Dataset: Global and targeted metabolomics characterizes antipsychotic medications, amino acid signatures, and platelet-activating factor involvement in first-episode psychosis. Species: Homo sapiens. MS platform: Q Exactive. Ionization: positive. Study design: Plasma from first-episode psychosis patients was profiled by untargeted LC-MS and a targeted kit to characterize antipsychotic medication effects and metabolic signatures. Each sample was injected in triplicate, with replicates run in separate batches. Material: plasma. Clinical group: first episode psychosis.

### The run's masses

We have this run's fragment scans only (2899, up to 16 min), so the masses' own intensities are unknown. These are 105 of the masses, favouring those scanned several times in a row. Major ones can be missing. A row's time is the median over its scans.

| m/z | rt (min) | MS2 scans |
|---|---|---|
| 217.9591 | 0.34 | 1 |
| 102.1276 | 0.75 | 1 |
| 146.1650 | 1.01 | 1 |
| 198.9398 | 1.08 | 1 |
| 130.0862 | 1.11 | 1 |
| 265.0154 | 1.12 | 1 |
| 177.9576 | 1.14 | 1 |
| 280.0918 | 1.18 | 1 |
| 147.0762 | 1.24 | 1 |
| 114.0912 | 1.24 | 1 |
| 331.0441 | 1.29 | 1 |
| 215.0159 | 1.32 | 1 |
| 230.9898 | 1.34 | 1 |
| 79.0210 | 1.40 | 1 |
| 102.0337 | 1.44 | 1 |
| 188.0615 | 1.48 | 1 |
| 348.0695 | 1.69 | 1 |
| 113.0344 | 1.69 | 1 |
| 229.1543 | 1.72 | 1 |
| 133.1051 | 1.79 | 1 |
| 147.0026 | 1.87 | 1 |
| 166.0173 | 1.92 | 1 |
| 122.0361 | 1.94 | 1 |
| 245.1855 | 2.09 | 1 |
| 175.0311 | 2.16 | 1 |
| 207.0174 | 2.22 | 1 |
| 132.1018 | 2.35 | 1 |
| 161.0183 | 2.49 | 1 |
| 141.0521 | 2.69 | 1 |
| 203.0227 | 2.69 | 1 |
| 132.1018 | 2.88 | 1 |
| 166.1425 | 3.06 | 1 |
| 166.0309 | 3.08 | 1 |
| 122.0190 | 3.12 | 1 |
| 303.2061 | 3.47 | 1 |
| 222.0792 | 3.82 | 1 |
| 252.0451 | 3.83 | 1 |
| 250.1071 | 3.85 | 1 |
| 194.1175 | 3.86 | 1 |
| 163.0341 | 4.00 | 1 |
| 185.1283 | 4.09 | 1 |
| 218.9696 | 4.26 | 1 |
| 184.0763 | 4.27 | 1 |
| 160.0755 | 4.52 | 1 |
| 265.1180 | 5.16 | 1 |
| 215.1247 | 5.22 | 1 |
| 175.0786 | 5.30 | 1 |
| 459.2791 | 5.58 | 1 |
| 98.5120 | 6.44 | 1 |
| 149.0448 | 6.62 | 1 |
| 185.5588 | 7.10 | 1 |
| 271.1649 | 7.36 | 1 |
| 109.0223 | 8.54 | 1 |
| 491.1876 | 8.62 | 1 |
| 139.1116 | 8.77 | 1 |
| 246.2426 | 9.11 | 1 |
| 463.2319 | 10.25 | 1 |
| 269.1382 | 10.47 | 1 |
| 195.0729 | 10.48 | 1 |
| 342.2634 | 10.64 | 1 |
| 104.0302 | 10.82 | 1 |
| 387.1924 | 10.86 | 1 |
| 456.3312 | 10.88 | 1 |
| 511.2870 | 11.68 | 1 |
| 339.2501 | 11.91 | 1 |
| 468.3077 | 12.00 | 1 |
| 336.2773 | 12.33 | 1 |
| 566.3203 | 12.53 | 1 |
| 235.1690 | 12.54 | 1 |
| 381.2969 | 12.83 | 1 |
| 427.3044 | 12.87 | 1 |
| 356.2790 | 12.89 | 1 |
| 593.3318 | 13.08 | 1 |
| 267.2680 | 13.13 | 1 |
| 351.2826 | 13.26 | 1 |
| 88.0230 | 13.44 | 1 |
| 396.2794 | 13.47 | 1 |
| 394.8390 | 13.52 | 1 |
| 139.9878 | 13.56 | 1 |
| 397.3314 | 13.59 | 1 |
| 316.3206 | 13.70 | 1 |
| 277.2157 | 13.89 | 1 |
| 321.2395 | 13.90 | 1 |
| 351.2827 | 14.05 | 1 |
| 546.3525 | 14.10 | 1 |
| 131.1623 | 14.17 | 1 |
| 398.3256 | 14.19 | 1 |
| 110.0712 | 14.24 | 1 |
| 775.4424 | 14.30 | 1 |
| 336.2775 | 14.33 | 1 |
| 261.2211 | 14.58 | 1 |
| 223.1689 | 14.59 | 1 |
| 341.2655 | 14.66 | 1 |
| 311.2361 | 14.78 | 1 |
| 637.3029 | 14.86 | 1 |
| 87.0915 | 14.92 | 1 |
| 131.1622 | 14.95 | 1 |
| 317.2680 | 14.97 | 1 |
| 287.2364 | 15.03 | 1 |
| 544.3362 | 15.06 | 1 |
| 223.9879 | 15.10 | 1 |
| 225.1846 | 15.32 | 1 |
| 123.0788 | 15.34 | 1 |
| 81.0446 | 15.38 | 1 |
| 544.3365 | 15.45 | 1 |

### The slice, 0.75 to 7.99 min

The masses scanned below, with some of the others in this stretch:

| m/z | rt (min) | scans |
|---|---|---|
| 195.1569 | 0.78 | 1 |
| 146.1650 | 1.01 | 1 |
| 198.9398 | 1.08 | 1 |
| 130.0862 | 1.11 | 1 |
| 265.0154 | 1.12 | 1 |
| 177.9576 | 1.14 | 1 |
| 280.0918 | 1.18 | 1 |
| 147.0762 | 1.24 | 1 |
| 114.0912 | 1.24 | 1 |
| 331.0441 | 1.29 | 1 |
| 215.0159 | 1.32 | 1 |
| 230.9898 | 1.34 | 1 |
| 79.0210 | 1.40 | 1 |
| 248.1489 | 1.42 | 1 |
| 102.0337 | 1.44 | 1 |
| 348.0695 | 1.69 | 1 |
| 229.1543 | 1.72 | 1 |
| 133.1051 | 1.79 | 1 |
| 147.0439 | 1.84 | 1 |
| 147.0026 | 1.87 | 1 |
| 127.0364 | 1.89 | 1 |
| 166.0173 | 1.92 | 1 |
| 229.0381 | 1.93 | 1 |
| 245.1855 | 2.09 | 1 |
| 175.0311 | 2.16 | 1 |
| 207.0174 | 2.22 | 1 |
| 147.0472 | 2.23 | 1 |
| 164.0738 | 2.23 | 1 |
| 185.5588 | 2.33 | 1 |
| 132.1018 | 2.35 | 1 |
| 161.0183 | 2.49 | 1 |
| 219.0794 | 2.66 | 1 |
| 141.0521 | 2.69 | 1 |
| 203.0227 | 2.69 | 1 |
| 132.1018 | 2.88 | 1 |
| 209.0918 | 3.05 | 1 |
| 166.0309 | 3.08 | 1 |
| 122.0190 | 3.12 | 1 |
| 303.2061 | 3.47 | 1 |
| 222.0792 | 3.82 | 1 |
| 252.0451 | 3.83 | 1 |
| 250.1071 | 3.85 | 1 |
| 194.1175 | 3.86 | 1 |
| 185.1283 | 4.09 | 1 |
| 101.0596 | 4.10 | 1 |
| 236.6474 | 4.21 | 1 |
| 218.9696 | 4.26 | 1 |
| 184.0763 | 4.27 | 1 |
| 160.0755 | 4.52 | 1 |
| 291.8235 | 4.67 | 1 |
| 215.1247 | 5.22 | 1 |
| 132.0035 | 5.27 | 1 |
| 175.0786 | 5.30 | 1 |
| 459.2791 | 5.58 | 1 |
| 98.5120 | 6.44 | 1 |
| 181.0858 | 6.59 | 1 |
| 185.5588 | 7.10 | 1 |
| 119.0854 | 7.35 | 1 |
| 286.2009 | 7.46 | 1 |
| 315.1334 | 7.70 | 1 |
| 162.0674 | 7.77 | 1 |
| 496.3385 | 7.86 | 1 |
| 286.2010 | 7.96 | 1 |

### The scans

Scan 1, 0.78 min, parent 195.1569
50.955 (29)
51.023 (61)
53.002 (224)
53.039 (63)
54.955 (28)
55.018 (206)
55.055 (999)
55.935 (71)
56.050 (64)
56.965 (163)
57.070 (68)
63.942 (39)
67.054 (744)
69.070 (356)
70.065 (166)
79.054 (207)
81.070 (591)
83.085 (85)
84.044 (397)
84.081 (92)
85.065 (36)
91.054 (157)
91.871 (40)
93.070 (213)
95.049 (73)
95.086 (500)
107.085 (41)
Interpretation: Tentative composition C12H20NO+. The selected precursor is its M+1 isotope peak.

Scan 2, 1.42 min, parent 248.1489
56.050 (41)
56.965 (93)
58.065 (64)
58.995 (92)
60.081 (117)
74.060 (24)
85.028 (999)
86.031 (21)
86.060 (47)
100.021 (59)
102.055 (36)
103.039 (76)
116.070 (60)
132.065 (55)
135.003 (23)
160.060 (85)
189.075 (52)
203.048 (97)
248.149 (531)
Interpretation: acylcarnitine; CAR 4:0;O; C11H21NO5; [M+H]+.
Fragment ions: m/z 248.149 C11H22NO5+ precursor | m/z 189.075 C8H13O5+ (loss of C3H9N) | m/z 160.060 C6H10NO4+ (loss of C5H12O) | m/z 132.065 C5H10NO3+ (loss of C6H12O2) | m/z 116.070 C5H10NO2+ (loss of C6H12O3) | m/z 103.039 C4H7O3+ (loss of C7H15NO2) | m/z 86.060 C4H8NO+ (loss of C7H14O4) | m/z 85.028 C4H5O2+ (loss of C7H17NO3) | m/z 60.081 C3H10N+ (loss of C8H12O5) | m/z 58.065 C3H8N+ (loss of C8H14O5) | m/z 56.050 C3H6N+ (loss of C8H16O5)

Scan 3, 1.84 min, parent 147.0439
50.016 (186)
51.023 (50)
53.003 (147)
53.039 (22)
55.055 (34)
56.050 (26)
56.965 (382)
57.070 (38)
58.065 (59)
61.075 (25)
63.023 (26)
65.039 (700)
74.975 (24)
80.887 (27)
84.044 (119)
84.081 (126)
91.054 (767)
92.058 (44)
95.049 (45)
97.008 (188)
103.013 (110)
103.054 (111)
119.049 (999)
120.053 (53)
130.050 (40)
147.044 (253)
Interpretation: Neutral losses: CO to 119.049, CO2 to 103.054. Low-mass fragments fit 103.054 C8H7+, 91.054 C7H7+, 84.081 C5H10N+, 84.044 C4H6NO+, 65.039 C5H5+, 58.065 C3H8N+.

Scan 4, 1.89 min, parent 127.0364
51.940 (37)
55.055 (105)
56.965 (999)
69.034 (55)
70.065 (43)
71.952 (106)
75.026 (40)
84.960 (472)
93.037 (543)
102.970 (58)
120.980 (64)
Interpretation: Low-mass fragments fit 55.055 C4H7+.

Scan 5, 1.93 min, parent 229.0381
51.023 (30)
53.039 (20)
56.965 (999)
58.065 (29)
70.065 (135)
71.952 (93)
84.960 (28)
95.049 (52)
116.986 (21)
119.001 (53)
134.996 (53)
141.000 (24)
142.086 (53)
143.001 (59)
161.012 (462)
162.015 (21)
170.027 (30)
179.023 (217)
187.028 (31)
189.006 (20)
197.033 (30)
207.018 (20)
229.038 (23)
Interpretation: Likely calcium adduct ion: CaC8H13O5+.

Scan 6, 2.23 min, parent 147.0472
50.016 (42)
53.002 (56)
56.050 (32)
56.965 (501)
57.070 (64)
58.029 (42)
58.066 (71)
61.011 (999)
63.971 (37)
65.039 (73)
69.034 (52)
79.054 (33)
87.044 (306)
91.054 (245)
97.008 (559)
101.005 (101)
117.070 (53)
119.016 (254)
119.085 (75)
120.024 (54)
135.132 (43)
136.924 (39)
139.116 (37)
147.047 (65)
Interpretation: Tentative composition C6H11O2S+. The call may need more than this one scan.
Fragment ions: m/z 147.047 C6H11O2S+ precursor | m/z 119.016 C4H7O2S+ (loss of C2H4) | m/z 101.005 C4H5OS+ (loss of C2H6O) | m/z 87.044 C4H7O2+ (loss of C2H4S) | m/z 69.034 C4H5O+ (loss of C2H6OS) | m/z 65.039 C5H5+ | m/z 61.011 C2H5S+ (loss of C4H6O2) | m/z 57.070 C4H9+ (loss of C2H2O2S) | m/z 53.002 C3HO+

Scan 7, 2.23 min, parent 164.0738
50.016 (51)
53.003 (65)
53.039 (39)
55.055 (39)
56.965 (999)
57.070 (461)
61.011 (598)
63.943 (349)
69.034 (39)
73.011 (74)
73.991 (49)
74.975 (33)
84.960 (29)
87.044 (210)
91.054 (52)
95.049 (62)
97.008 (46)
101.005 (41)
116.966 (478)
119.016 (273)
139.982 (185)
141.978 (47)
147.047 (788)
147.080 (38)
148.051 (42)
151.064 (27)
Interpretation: Tentative composition C6H14NO2S+. The call may need more than this one scan.
Fragment ions: m/z 147.047 C6H11O2S+ (loss of NH3) | m/z 119.016 C4H7O2S+ (loss of C2H7N) | m/z 101.005 C4H5OS+ | m/z 95.049 C6H7O+ | m/z 87.044 C4H7O2+ (loss of C2H7NS) | m/z 73.011 C3H5S+ (loss of C3H9NO2) | m/z 61.011 C2H5S+ (loss of C4H9NO2) | m/z 57.070 C4H9+ (loss of C2H5NO2S) | m/z 53.003 C3HO+

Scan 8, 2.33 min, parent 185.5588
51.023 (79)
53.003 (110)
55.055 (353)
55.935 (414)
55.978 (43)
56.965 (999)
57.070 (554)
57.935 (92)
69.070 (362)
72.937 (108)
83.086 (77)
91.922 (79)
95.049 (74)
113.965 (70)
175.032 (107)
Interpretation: Unassigned.

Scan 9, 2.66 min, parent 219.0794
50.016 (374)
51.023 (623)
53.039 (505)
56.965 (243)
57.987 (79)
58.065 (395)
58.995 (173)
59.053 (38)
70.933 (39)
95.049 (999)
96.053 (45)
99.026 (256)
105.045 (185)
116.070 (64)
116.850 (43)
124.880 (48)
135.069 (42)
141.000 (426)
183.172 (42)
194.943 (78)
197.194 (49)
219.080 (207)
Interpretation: Tentative composition C8H15N2O3S+. The call may need more than this one scan.
Fragment ions: m/z 219.080 C8H15N2O3S+ precursor | m/z 141.000 C6H5O2S+ | m/z 116.070 C5H10NO2+ (loss of C3H5NOS) | m/z 105.045 C6H5N2+ | m/z 99.026 C5H7S+ (loss of C3H8N2O3) | m/z 95.049 C6H7O+ (loss of C2H8N2O2S) | m/z 58.995 C2H3S+ (loss of C6H12N2O3) | m/z 58.065 C3H8N+ (loss of C5H7NO3S) | m/z 53.039 C4H5+ (loss of C4H10N2O3S) | m/z 51.023 C4H3+ (loss of C4H12N2O3S) | m/z 50.016 C4H2+•
Ranked candidates for C8H14N2O3S [M+H]+: CC1(C)NC(C(=O)NCC(=O)O)CS1 (in silico): 0.13 | CCC1NC(C(=O)NCC(=O)O)CS1 (in silico): 0.03 | not listed: 0.84

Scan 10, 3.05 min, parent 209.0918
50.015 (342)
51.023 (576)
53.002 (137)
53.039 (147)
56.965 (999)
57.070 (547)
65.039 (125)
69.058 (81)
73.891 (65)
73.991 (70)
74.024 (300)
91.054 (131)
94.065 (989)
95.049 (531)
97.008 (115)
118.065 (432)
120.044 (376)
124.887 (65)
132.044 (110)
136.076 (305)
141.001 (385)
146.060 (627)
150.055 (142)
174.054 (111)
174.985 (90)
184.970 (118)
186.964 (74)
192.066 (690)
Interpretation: Kynurenine, Nc1ccccc1C(=O)CC(N)C(=O)O; C10H12N2O3, [M+H]+. No standard was run. Class: Organooxygen compounds.
Fragment ions: m/z 192.066 C10H10NO3+ (loss of NH3) | m/z 174.054 C10H8NO2+ (loss of H2O + NH3) | m/z 150.055 C8H8NO2+ (loss of C2H5NO) | m/z 146.060 C9H8NO+ (loss of CH5NO2) | m/z 136.076 C8H10NO+ (*CC(=O)c1ccccc1N) | m/z 132.044 C8H6NO+ (loss of C2H7NO2) | m/z 120.044 C7H6NO+ (*C(=O)c1ccccc1N) | m/z 118.065 C8H8N+ (loss of C2H5NO3) | m/z 95.049 C6H7O+ (loss of C4H6N2O2) | m/z 94.065 C6H8N+ (*c1ccccc1N) | m/z 91.054 C7H7+ (loss of C3H6N2O3) | m/z 74.024 C2H4NO2+ (loss of C8H9NO) | m/z 65.039 C5H5+ (loss of C5H8N2O3) | m/z 57.070 C4H9+ (loss of C6H4N2O3) | m/z 53.039 C4H5+ (loss of C6H8N2O3) | m/z 53.002 C3HO+ (loss of C7H12N2O2) | m/z 51.023 C4H3+ (loss of C6H10N2O3) | m/z 50.015 C4H2+•
Ranked candidates for C10H12N2O3 [M+H]+: Kynurenine, Nc1ccccc1C(=O)CC(N)C(=O)O: 0.99 | not listed: 0.01

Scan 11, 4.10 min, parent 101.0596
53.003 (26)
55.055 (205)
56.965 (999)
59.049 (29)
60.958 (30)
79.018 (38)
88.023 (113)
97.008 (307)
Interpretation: C5H9O2+; most likely C5H8O2 as [M+H]+. No structure assigned. Much of the strong signal is not assigned to this ion.

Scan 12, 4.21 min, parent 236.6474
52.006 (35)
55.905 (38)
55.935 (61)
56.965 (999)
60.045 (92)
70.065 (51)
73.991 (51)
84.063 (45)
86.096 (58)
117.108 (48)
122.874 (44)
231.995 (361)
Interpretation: Unassigned.

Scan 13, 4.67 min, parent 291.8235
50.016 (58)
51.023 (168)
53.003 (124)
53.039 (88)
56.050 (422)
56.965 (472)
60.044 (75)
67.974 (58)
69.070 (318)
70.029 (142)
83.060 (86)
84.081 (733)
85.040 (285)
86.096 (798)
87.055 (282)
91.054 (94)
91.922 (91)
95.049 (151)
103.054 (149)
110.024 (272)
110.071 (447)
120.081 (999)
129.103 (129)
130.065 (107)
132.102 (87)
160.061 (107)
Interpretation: Low-mass fragments fit 91.054 C7H7+, 87.055 C3H7N2O+, 86.096 C5H12N+, 85.040 C3H5N2O+, 84.081 C5H10N+, 83.060 C4H7N2+, 70.029 C3H4NO+, 69.070 C5H9+, 60.044 C2H6NO+, 56.050 C3H6N+, 53.039 C4H5+, 51.023 C4H3+.

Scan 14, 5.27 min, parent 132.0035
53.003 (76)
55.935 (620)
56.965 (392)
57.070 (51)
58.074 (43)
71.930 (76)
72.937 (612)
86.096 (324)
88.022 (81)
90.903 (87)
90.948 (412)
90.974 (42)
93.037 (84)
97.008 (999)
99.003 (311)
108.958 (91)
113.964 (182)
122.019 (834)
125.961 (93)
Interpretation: No confident match or formula.

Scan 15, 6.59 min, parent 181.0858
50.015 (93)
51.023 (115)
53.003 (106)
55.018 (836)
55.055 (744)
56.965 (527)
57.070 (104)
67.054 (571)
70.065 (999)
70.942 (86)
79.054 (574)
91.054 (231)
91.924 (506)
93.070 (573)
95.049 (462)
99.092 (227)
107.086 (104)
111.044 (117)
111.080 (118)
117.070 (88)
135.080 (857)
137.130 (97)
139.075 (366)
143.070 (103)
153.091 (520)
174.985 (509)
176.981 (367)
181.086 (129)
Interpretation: Neutral losses: CO to 153.091, C2H2O to 139.075, CH2O2 to 135.080, C2H2O3 to 107.086. Low-mass fragments fit 139.075 C8H11O2+, 135.080 C9H11O+, 117.070 C9H9+, 111.080 C7H11O+, 111.044 C6H7O2+, 107.086 C8H11+, 99.092 C5H11N2+, 95.049 C6H7O+, 93.070 C7H9+, 91.054 C7H7+, 79.054 C6H7+, 70.065 C4H8N+, 67.054 C5H7+, 57.070 C4H9+, 55.055 C4H7+, 55.018 C3H3O+, 51.023 C4H3+.

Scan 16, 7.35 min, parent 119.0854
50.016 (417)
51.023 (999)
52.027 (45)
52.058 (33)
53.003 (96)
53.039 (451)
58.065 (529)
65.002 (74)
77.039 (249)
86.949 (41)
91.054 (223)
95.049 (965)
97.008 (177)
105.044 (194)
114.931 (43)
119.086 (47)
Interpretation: Ion formula C9H11+; adduct and structure open.
Fragment ions: m/z 119.086 C9H11+ precursor | m/z 91.054 C7H7+ (loss of C2H4) | m/z 77.039 C6H5+ (loss of C3H6) | m/z 53.039 C4H5+ (loss of C5H6) | m/z 51.023 C4H3+ (loss of C5H8) | m/z 50.016 C4H2+•

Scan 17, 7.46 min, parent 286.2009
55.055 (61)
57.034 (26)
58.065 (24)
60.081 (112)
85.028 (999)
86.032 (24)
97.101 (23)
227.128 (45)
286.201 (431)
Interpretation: Fragments are those of a acylcarnitine. Mass fits CAR 8:1, C15H27NO4, as [M+H]+.
Fragment ions: m/z 286.201 C15H28NO4+ precursor | m/z 227.128 C12H19O4+ (loss of C3H9N) | m/z 85.028 C4H5O2+ | m/z 60.081 C3H10N+ | m/z 55.055 C4H7+

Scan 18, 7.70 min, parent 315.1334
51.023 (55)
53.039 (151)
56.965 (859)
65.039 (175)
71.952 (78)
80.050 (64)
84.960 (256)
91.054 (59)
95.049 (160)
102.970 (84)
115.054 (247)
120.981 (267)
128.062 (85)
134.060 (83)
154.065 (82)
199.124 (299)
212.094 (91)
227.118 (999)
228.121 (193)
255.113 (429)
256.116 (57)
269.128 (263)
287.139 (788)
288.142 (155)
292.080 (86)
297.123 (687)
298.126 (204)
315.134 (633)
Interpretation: Ion formula C17H19N2O4+; adduct and structure open.
Fragment ions: m/z 315.134 C17H19N2O4+ precursor | m/z 297.123 C17H17N2O3+ (loss of H2O) | m/z 287.139 C16H19N2O3+ (loss of CO) | m/z 269.128 C16H17N2O2+ (loss of CH2O2) | m/z 255.113 C15H15N2O2+ (loss of C2H4O2) | m/z 227.118 C14H15N2O+ (loss of C3H4O3) | m/z 199.124 C13H15N2+ (loss of C4H4O4) | m/z 154.065 C11H8N+ (loss of C6H11NO4) | m/z 134.060 C8H8NO+ (loss of C9H11NO3) | m/z 115.054 C9H7+ | m/z 95.049 C6H7O+ | m/z 91.054 C7H7+ | m/z 80.050 C5H6N+ | m/z 65.039 C5H5+ | m/z 53.039 C4H5+ | m/z 51.023 C4H3+

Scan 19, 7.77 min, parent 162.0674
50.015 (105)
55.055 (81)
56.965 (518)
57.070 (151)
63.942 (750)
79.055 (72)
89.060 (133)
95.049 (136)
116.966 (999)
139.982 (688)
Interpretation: Low-mass fragments fit 95.049 C6H7O+, 57.070 C4H9+, 55.055 C4H7+.

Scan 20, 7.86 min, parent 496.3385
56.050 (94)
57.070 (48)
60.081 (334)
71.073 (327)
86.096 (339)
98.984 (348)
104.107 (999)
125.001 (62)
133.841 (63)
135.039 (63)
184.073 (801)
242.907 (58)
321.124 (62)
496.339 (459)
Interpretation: Fragments are those of a lysophosphatidylcholine. Mass fits LPC 16:0, C24H50NO7P, as [M+H]+.
Fragment ions: m/z 496.339 C24H51NO7P+ precursor | m/z 184.073 C5H15NO4P+ | m/z 125.001 C2H6O4P+ | m/z 104.107 C5H14NO+ | m/z 98.984 H4O4P+ | m/z 86.096 C5H12N+ | m/z 60.081 C3H10N+ | m/z 57.070 C4H9+ | m/z 56.050 C3H6N+

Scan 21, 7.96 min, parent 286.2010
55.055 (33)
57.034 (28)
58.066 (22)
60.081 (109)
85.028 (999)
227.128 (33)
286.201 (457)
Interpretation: Ion formula C15H28NO4+; adduct and structure open.
Fragment ions: m/z 286.201 C15H28NO4+ precursor | m/z 85.028 C4H5O2+ | m/z 60.081 C3H10N+

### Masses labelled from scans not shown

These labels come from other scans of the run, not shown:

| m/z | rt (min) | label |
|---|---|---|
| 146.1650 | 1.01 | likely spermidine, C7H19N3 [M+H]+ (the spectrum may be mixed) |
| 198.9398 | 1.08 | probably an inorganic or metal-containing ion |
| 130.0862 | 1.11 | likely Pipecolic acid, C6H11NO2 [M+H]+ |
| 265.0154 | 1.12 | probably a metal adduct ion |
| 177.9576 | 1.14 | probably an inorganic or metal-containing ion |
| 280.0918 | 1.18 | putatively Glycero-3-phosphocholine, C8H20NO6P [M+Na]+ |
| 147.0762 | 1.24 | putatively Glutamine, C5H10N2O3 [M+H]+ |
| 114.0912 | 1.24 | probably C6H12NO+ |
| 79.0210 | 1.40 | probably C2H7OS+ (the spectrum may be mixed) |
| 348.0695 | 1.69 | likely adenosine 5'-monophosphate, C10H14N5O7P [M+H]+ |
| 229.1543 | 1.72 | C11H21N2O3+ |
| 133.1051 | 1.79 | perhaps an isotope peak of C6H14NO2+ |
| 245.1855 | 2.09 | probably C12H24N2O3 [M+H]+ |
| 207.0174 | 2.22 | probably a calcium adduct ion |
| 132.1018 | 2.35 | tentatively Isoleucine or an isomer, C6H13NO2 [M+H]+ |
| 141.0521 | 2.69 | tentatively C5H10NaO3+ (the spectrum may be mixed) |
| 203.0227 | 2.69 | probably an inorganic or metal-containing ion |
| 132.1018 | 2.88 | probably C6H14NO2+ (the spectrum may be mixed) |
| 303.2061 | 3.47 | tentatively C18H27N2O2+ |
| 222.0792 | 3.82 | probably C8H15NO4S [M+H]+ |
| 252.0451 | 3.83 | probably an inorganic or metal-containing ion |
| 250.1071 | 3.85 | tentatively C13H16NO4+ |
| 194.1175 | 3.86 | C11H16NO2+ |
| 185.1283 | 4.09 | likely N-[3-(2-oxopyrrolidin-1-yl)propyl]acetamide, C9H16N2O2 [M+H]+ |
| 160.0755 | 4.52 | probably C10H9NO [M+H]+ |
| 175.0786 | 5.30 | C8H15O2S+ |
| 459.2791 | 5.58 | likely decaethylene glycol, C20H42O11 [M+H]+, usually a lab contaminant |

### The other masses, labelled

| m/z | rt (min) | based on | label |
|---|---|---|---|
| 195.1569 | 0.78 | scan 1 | perhaps an isotope peak of C12H20NO+ |
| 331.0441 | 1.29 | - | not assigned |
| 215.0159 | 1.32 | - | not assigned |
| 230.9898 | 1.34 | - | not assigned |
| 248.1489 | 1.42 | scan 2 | CAR 4:0;O, C11H21NO5 [M+H]+ |
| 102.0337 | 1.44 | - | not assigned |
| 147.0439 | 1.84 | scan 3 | not assigned |
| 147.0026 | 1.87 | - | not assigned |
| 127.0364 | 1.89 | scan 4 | not assigned |
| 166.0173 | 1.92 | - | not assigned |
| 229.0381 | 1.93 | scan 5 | probably a calcium adduct ion |
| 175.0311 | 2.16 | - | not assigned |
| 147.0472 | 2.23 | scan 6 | tentatively C6H11O2S+ |
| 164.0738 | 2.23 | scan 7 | tentatively C6H14NO2S+ |
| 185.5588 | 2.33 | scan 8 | not assigned |
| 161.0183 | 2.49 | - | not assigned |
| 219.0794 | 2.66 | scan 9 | tentatively C8H15N2O3S+ |
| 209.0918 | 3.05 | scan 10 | Kynurenine, C10H12N2O3 [M+H]+ |
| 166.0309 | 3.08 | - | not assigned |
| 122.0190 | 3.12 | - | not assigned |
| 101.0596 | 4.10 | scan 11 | probably C5H8O2 [M+H]+ (the spectrum may be mixed) |
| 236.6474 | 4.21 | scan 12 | not assigned |
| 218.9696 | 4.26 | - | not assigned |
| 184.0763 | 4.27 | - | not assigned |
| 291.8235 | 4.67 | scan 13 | not assigned |
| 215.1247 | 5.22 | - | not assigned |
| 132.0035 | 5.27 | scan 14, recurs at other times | not assigned (perhaps background, or a peak's tail) |
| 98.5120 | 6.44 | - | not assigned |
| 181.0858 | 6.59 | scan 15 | not assigned |
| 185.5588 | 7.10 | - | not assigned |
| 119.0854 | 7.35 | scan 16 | C9H11+ |
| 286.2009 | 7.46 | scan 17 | CAR 8:1, C15H27NO4 [M+H]+ |
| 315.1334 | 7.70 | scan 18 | C17H19N2O4+ |
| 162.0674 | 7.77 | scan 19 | not assigned |
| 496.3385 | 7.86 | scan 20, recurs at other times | LPC 16:0, C24H50NO7P [M+H]+ (perhaps background, or a peak's tail) |
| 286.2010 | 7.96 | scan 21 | C15H28NO4+ |